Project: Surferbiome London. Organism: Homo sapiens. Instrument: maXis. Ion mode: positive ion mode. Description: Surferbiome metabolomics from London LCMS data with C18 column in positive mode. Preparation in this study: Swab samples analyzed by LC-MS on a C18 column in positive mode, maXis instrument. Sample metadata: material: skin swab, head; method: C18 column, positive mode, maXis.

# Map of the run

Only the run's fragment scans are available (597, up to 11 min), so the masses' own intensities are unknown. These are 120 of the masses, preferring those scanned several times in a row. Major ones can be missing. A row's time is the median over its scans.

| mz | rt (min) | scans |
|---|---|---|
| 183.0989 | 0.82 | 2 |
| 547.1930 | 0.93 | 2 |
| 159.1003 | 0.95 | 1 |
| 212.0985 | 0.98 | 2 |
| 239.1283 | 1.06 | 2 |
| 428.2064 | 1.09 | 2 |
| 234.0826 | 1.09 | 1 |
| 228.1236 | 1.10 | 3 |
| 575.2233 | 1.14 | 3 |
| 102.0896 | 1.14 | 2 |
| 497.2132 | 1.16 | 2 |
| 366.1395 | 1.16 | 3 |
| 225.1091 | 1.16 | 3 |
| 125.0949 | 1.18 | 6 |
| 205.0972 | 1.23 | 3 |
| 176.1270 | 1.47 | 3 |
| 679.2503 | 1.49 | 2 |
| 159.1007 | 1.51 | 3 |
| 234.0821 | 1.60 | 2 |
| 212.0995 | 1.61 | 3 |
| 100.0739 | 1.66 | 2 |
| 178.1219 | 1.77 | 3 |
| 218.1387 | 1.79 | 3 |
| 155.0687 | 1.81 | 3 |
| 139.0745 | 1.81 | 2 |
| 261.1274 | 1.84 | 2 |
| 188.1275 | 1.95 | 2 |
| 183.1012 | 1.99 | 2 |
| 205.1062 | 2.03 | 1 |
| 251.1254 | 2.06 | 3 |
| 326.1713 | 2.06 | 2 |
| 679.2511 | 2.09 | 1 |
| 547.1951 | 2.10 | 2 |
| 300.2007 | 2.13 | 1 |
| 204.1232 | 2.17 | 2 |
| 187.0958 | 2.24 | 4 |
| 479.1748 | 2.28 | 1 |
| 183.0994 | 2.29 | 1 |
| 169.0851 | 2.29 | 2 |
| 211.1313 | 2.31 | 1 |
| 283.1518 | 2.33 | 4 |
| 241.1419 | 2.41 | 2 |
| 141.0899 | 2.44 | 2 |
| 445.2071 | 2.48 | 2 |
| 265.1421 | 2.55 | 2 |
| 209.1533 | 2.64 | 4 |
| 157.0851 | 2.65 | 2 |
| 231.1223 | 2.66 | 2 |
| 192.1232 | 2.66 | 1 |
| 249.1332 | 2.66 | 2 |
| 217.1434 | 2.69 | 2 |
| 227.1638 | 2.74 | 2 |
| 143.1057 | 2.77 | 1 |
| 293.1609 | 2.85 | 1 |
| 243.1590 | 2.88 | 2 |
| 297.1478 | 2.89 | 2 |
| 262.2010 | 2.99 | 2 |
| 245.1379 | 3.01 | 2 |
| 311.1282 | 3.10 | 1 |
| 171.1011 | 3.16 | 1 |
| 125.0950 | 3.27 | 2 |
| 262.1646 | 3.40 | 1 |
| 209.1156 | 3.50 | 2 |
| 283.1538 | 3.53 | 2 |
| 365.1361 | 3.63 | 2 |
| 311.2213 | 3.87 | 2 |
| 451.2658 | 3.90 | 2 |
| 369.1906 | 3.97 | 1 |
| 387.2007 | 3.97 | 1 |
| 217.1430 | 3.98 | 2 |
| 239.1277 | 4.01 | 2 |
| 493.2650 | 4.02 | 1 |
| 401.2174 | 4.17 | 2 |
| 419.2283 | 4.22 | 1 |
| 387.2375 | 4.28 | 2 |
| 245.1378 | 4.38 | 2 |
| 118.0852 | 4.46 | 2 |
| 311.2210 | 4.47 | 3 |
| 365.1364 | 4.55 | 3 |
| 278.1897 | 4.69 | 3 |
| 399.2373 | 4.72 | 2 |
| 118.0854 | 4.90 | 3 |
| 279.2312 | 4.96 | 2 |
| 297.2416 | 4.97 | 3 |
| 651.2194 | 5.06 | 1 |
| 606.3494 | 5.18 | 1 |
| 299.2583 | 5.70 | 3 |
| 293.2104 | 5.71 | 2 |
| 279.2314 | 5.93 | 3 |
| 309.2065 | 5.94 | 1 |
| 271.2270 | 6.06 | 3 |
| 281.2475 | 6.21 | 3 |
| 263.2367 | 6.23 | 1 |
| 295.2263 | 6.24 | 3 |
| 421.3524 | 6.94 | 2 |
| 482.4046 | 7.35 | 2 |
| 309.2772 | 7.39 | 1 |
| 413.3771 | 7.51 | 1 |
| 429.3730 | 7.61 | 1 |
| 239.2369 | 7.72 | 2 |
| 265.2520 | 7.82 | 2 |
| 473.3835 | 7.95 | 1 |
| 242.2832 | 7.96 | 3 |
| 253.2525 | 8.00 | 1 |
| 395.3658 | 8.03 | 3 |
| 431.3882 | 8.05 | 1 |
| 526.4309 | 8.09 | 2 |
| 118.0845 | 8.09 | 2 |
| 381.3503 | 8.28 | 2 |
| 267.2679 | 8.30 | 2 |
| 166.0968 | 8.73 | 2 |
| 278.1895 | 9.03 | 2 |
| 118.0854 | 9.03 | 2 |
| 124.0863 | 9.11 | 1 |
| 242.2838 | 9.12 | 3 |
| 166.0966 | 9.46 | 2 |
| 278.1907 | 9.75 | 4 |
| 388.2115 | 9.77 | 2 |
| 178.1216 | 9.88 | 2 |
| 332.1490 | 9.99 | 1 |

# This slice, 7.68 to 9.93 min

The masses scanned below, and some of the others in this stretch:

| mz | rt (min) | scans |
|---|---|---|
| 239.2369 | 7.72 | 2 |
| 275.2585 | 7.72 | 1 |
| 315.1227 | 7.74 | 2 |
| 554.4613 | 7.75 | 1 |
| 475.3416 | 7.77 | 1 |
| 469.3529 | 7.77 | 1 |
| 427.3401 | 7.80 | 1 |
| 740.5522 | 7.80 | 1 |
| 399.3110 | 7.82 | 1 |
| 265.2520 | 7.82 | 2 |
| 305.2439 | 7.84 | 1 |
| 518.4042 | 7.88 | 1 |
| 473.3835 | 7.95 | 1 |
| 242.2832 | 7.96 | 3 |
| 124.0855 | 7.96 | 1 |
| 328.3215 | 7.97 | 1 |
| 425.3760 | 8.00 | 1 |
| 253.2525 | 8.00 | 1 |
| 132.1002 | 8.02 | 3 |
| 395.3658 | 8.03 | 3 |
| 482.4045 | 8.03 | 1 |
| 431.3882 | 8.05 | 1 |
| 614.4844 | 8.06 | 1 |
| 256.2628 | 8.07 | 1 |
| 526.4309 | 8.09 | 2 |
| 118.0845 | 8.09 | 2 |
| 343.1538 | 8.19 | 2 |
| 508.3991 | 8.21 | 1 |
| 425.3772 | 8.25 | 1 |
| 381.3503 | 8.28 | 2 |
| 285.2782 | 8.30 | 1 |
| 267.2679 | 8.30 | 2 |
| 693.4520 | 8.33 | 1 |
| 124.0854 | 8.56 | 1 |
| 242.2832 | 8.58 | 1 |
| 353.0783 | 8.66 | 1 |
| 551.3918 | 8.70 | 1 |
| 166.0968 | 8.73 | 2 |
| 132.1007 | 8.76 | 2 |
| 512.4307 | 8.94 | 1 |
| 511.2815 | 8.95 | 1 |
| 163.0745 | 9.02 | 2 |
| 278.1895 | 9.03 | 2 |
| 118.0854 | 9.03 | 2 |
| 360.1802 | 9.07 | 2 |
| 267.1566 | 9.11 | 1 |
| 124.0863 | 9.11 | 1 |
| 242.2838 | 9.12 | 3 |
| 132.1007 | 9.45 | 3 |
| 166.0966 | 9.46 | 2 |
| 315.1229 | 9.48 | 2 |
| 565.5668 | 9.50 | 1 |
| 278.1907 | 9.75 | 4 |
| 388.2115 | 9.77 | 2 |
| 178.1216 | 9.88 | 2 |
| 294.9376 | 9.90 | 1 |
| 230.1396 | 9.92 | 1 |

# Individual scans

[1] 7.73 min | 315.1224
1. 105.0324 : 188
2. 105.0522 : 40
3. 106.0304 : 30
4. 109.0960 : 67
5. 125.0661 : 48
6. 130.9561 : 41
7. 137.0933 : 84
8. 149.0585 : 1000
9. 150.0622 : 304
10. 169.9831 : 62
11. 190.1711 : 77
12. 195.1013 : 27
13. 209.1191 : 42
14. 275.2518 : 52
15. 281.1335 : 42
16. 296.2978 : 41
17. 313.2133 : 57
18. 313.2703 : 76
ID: Ion C18H19O5+, likely [M+H]+ of C18H18O5; structure open. A better scan would help confirm this.
Assigned peaks:
- m/z 149.0585 C9H9O2+
- m/z 105.0324 C7H5O+
Structure candidates for C18H18O5 [M+H]+, most likely first:
- Diethylene glycol dibenzoate, O=C(OCCOCCOC(=O)c1ccccc1)c1ccccc1 0.17
- not listed 0.83

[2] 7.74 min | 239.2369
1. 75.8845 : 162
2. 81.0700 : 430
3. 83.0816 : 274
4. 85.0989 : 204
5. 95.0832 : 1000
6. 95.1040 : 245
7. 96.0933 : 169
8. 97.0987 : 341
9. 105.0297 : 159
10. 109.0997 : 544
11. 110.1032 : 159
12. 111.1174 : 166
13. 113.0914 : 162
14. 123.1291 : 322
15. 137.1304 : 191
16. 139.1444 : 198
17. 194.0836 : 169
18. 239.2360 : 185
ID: Best ion formula, uncertain: C16H31O+. Much of the strong signal is not assigned to this ion.

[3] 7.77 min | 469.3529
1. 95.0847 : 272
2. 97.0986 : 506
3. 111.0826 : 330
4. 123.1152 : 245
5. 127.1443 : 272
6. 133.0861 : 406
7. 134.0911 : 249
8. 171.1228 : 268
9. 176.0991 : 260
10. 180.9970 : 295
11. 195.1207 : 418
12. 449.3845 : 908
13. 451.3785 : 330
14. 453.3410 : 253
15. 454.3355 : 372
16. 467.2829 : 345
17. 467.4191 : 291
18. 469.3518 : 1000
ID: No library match. Formula: undetermined. Small ions: 171.1228 C7H15N4O+, 133.0861 C6H13O3+, 95.0847 C7H11+. Possible markers: 133.0861 (polyethylene glycol unit).

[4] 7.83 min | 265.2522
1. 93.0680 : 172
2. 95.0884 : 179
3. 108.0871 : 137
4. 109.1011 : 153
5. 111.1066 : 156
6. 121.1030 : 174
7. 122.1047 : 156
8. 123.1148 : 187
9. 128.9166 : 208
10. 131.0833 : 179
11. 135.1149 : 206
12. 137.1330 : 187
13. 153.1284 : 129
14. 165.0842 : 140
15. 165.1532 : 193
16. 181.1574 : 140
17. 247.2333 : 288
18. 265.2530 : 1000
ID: Best ion formula, uncertain: C18H33O+. Much of the strong signal is not assigned to this ion.

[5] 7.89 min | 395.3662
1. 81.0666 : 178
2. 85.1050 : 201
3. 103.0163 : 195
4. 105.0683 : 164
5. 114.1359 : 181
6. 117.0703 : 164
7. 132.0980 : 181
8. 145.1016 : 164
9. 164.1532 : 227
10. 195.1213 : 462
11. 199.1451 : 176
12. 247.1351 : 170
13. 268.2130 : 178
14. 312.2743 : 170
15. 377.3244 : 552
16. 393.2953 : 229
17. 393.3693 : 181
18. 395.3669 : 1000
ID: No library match. Formula: undetermined. Small ions: 117.0703 C9H9+.

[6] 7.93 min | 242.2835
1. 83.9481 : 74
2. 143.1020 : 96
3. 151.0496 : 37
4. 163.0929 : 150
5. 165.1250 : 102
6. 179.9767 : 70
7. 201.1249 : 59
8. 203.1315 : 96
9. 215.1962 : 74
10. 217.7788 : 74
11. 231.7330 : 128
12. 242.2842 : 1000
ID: Best ion formula, uncertain: C16H36N+. A better scan would help confirm this.

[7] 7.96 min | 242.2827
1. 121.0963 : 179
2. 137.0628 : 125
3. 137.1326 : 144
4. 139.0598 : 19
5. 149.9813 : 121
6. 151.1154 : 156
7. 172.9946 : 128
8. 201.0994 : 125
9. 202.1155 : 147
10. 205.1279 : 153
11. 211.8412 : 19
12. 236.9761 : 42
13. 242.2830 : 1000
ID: Best ion formula, uncertain: C16H36N+. A better scan would help confirm this. Much of the strong signal is not assigned to this ion.

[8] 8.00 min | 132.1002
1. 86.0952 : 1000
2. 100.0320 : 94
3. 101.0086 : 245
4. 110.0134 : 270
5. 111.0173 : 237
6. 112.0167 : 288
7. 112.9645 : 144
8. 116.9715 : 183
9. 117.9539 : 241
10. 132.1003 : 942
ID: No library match. Formula: undetermined. Losses from the precursor: CH2O2 to 86.0952. Small ions: 86.0952 C5H12N+. Possible markers: 86.0952 (leucine or isoleucine immonium).

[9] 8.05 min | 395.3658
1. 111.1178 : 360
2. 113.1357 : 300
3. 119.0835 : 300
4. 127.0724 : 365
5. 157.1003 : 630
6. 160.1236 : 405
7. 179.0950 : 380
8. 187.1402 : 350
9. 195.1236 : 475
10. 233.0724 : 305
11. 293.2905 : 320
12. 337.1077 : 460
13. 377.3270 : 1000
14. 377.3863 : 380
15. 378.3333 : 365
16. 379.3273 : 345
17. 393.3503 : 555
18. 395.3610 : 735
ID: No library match. Formula: undetermined. Small ions: 157.1003 C12H13+.

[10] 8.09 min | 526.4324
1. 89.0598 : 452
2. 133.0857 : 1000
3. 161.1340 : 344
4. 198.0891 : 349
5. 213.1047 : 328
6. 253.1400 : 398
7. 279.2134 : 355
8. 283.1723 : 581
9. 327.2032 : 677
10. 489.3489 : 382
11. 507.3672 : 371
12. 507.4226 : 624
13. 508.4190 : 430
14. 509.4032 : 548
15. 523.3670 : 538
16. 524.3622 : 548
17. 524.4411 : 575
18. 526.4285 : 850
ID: Best ion formula, uncertain: C27H60NO8+. This spectrum alone may not be enough to confirm it.

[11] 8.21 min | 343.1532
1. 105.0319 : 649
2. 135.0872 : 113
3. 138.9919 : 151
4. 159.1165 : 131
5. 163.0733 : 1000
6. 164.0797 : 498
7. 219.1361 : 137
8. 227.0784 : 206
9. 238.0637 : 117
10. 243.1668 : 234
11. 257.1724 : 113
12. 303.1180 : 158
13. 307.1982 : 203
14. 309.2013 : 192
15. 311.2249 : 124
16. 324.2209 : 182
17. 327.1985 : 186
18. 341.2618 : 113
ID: Best ion formula, uncertain: C20H23O5+. Much of the strong signal is not assigned to this ion.

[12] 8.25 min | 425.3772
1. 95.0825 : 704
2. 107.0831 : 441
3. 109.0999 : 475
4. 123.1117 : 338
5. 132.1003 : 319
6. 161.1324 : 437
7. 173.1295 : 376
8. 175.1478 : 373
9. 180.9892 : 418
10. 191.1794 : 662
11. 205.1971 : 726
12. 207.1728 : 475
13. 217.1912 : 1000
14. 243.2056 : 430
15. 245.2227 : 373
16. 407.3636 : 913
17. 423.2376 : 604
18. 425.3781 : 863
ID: Composition C30H49O+; not identified further. Much of the strong signal is not assigned to this ion.

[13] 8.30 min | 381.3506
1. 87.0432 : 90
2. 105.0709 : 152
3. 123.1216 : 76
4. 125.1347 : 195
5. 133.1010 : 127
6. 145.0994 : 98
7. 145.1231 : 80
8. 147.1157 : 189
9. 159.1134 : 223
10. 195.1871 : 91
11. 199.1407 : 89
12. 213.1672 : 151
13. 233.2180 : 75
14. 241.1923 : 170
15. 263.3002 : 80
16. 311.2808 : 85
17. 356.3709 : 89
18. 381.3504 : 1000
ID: Best ion formula, uncertain: C28H45+. A better scan would help confirm this.

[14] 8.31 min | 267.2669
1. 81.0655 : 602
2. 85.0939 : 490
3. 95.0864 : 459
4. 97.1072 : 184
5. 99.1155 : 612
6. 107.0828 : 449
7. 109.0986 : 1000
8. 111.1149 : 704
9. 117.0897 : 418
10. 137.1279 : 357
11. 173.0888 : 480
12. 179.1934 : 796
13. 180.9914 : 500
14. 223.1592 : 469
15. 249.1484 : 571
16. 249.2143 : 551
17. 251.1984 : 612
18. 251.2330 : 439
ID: Composition C18H35O+; not identified further. A better scan would help confirm this. Much of the strong signal is not assigned to this ion.

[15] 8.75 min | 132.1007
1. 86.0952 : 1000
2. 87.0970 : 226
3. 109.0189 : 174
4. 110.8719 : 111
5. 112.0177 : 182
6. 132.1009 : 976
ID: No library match. Formula: undetermined. Losses from the precursor: CH2O2 to 86.0952. Small ions: 86.0952 C5H12N+. Possible markers: 86.0952 (leucine or isoleucine immonium).

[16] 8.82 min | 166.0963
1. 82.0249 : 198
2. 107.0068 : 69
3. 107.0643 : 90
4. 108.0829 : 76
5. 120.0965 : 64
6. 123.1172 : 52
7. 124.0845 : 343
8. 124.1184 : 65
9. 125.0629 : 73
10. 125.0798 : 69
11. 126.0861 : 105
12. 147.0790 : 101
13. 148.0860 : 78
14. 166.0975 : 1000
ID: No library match. Formula: undetermined. Losses from the precursor: H2O to 148.0860, C2H2O to 124.0845. Small ions: 148.0860 C8H10N3+.

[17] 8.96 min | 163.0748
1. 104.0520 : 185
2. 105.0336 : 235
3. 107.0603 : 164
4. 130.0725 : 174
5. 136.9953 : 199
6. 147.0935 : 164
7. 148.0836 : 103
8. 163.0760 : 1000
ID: Best ion formula, uncertain: C10H11O2+. A better scan would help confirm this.

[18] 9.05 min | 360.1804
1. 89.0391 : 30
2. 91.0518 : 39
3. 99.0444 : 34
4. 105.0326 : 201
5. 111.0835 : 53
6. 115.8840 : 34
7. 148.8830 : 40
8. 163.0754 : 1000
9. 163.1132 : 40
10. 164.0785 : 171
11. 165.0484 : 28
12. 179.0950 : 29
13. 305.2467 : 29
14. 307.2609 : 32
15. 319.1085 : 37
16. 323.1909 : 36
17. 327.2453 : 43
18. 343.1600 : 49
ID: Composition C20H26NO5+; not identified further. A better scan would help confirm this.
Assigned peaks:
- m/z 163.0754 C10H11O2+
- m/z 105.0326 C7H5O+

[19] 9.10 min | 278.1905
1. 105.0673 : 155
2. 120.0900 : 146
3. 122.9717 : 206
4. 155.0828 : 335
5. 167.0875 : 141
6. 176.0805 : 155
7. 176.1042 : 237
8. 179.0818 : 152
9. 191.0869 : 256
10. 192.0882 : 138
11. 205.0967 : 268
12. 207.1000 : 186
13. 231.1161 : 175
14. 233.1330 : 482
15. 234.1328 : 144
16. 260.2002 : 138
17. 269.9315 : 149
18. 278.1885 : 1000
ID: Best ion formula, uncertain: C20H24N+. Much of the strong signal is not assigned to this ion.

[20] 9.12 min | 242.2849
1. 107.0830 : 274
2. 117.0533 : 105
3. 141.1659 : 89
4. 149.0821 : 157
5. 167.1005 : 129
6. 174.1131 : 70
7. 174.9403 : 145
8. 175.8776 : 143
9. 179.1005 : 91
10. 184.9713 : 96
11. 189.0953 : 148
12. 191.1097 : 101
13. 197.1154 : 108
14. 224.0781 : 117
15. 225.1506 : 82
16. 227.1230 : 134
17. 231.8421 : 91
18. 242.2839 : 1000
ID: Best ion formula, uncertain: C16H36N+. Much of the strong signal is not assigned to this ion.

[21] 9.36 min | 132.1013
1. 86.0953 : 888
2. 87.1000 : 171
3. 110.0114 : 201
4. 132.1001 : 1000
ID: Ion C6H14NO2+, likely [M+H]+ of C6H13NO2; structure open. Class: Carboxylic acids and derivatives.
Assigned peaks:
- m/z 132.1001 C6H14NO2+ precursor
- m/z 86.0953 C5H12N+
Structure candidates for C6H13NO2 [M+H]+, most likely first:
- Leucine, CC(C)CC(N)C(=O)O 0.20
- not listed 0.80

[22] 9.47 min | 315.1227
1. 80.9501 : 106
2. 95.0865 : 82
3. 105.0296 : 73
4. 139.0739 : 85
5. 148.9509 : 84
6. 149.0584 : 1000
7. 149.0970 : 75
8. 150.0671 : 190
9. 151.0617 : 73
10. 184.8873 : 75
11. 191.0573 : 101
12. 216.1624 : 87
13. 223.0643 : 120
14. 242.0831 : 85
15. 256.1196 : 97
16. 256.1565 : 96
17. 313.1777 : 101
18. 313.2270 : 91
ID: Ion C18H19O5+, likely [M+H]+ of C18H18O5; structure open.
Assigned peaks:
- m/z 150.0671 C9H10O2+•
- m/z 149.0584 C9H9O2+
- m/z 139.0739 C8H11O2+
Structure candidates for C18H18O5 [M+H]+, most likely first:
- Diethylene glycol dibenzoate, O=C(OCCOCCOC(=O)c1ccccc1)c1ccccc1 0.31
- not listed 0.69

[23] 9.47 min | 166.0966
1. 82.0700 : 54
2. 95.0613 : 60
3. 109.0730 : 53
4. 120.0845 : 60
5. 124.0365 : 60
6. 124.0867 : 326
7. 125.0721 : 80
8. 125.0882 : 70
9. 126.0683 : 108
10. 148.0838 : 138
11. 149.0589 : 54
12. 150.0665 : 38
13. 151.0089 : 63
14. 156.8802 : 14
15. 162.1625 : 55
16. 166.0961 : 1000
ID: Best ion formula, uncertain: C8H12N3O+. A better scan would help confirm this.

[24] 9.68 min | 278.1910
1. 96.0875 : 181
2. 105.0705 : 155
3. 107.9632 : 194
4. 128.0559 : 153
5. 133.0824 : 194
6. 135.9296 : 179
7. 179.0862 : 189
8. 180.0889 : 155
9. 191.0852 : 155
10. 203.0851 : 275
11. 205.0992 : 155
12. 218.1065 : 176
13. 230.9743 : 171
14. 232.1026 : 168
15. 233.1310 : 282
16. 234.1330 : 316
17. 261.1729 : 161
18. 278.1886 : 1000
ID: Composition C20H24N+; not identified further. A better scan would help confirm this. Much of the strong signal is not assigned to this ion.

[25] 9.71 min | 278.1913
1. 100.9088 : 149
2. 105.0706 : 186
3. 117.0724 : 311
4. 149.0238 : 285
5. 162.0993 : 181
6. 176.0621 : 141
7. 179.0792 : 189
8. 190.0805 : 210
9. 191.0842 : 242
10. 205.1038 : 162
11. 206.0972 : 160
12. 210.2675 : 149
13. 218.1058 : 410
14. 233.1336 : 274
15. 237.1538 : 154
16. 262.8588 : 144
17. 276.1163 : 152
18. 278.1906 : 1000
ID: Best ion formula, uncertain: C20H24N+.

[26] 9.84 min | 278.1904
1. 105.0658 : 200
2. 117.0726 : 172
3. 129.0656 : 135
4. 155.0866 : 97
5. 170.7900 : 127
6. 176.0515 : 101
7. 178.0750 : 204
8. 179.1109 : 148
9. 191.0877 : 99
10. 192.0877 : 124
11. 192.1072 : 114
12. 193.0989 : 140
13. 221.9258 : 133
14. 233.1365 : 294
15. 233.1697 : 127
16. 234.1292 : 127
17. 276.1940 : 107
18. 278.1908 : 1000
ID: Composition C20H24N+; not identified further. Much of the strong signal is not assigned to this ion.

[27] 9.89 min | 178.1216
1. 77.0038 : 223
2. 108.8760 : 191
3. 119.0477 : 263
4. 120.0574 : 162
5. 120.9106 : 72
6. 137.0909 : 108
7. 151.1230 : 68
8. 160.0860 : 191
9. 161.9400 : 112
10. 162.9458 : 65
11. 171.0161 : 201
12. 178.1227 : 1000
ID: Best ion formula, uncertain: C11H16NO+. A better scan would help confirm this.

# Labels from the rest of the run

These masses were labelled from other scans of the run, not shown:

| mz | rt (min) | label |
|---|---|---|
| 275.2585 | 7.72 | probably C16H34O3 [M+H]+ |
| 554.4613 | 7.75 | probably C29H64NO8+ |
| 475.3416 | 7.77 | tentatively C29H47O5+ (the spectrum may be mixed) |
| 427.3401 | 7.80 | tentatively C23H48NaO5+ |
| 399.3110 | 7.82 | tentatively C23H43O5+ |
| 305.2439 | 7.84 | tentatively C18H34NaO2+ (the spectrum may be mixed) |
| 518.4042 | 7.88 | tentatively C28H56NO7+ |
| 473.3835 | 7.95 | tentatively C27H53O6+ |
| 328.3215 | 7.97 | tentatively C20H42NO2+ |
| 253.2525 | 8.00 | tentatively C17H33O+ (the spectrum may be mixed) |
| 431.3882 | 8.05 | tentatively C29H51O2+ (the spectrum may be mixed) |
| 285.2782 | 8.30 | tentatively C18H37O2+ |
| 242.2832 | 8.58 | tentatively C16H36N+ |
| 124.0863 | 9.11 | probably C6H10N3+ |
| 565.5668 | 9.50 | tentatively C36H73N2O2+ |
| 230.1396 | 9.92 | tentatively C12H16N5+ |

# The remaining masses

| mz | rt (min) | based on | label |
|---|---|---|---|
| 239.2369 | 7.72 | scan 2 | tentatively C16H31O+ (the spectrum may be mixed) |
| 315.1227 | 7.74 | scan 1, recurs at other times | probably C18H18O5 [M+H]+ (perhaps background, or a peak's tail) |
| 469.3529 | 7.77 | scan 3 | unassigned |
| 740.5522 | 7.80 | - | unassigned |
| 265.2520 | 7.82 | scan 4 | tentatively C18H33O+ (the spectrum may be mixed) |
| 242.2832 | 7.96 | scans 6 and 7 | tentatively C16H36N+ |
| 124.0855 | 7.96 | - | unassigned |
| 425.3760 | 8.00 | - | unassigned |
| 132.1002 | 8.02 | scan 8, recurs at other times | unassigned (perhaps background, or a peak's tail) |
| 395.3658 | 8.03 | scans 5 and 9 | unassigned |
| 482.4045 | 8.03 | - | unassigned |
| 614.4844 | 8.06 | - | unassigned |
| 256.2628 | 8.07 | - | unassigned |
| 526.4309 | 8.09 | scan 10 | tentatively C27H60NO8+ |
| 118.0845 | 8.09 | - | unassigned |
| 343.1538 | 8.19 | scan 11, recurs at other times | tentatively C20H23O5+ (the spectrum may be mixed) (perhaps background, or a peak's tail) |
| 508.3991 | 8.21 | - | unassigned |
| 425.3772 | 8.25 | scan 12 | probably C30H49O+ (the spectrum may be mixed) |
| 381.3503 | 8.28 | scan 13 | tentatively C28H45+ |
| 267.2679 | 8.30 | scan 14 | probably C18H35O+ (the spectrum may be mixed) |
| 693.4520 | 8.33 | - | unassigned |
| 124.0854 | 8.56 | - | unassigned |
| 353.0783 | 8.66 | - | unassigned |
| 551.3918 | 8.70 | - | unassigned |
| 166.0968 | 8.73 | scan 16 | unassigned |
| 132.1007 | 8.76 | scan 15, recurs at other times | unassigned (perhaps background, or a peak's tail) |
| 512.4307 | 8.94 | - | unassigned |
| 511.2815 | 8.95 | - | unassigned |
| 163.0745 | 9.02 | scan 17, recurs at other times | tentatively C10H11O2+ (perhaps background, or a peak's tail) |
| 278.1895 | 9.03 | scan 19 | tentatively C20H24N+ (the spectrum may be mixed) |
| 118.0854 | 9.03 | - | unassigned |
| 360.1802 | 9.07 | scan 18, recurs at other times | probably C20H26NO5+ (perhaps background, or a peak's tail) |
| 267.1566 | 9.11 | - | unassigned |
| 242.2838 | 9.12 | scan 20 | tentatively C16H36N+ (the spectrum may be mixed) |
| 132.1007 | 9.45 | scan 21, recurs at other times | probably C6H13NO2 [M+H]+ (perhaps background, or a peak's tail) |
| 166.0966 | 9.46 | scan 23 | tentatively C8H12N3O+ |
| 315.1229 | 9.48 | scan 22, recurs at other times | probably C18H18O5 [M+H]+ (perhaps background, or a peak's tail) |
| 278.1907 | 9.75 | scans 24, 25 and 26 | probably C20H24N+ (the spectrum may be mixed) |
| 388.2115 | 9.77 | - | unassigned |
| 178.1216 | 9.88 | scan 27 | tentatively C11H16NO+ |
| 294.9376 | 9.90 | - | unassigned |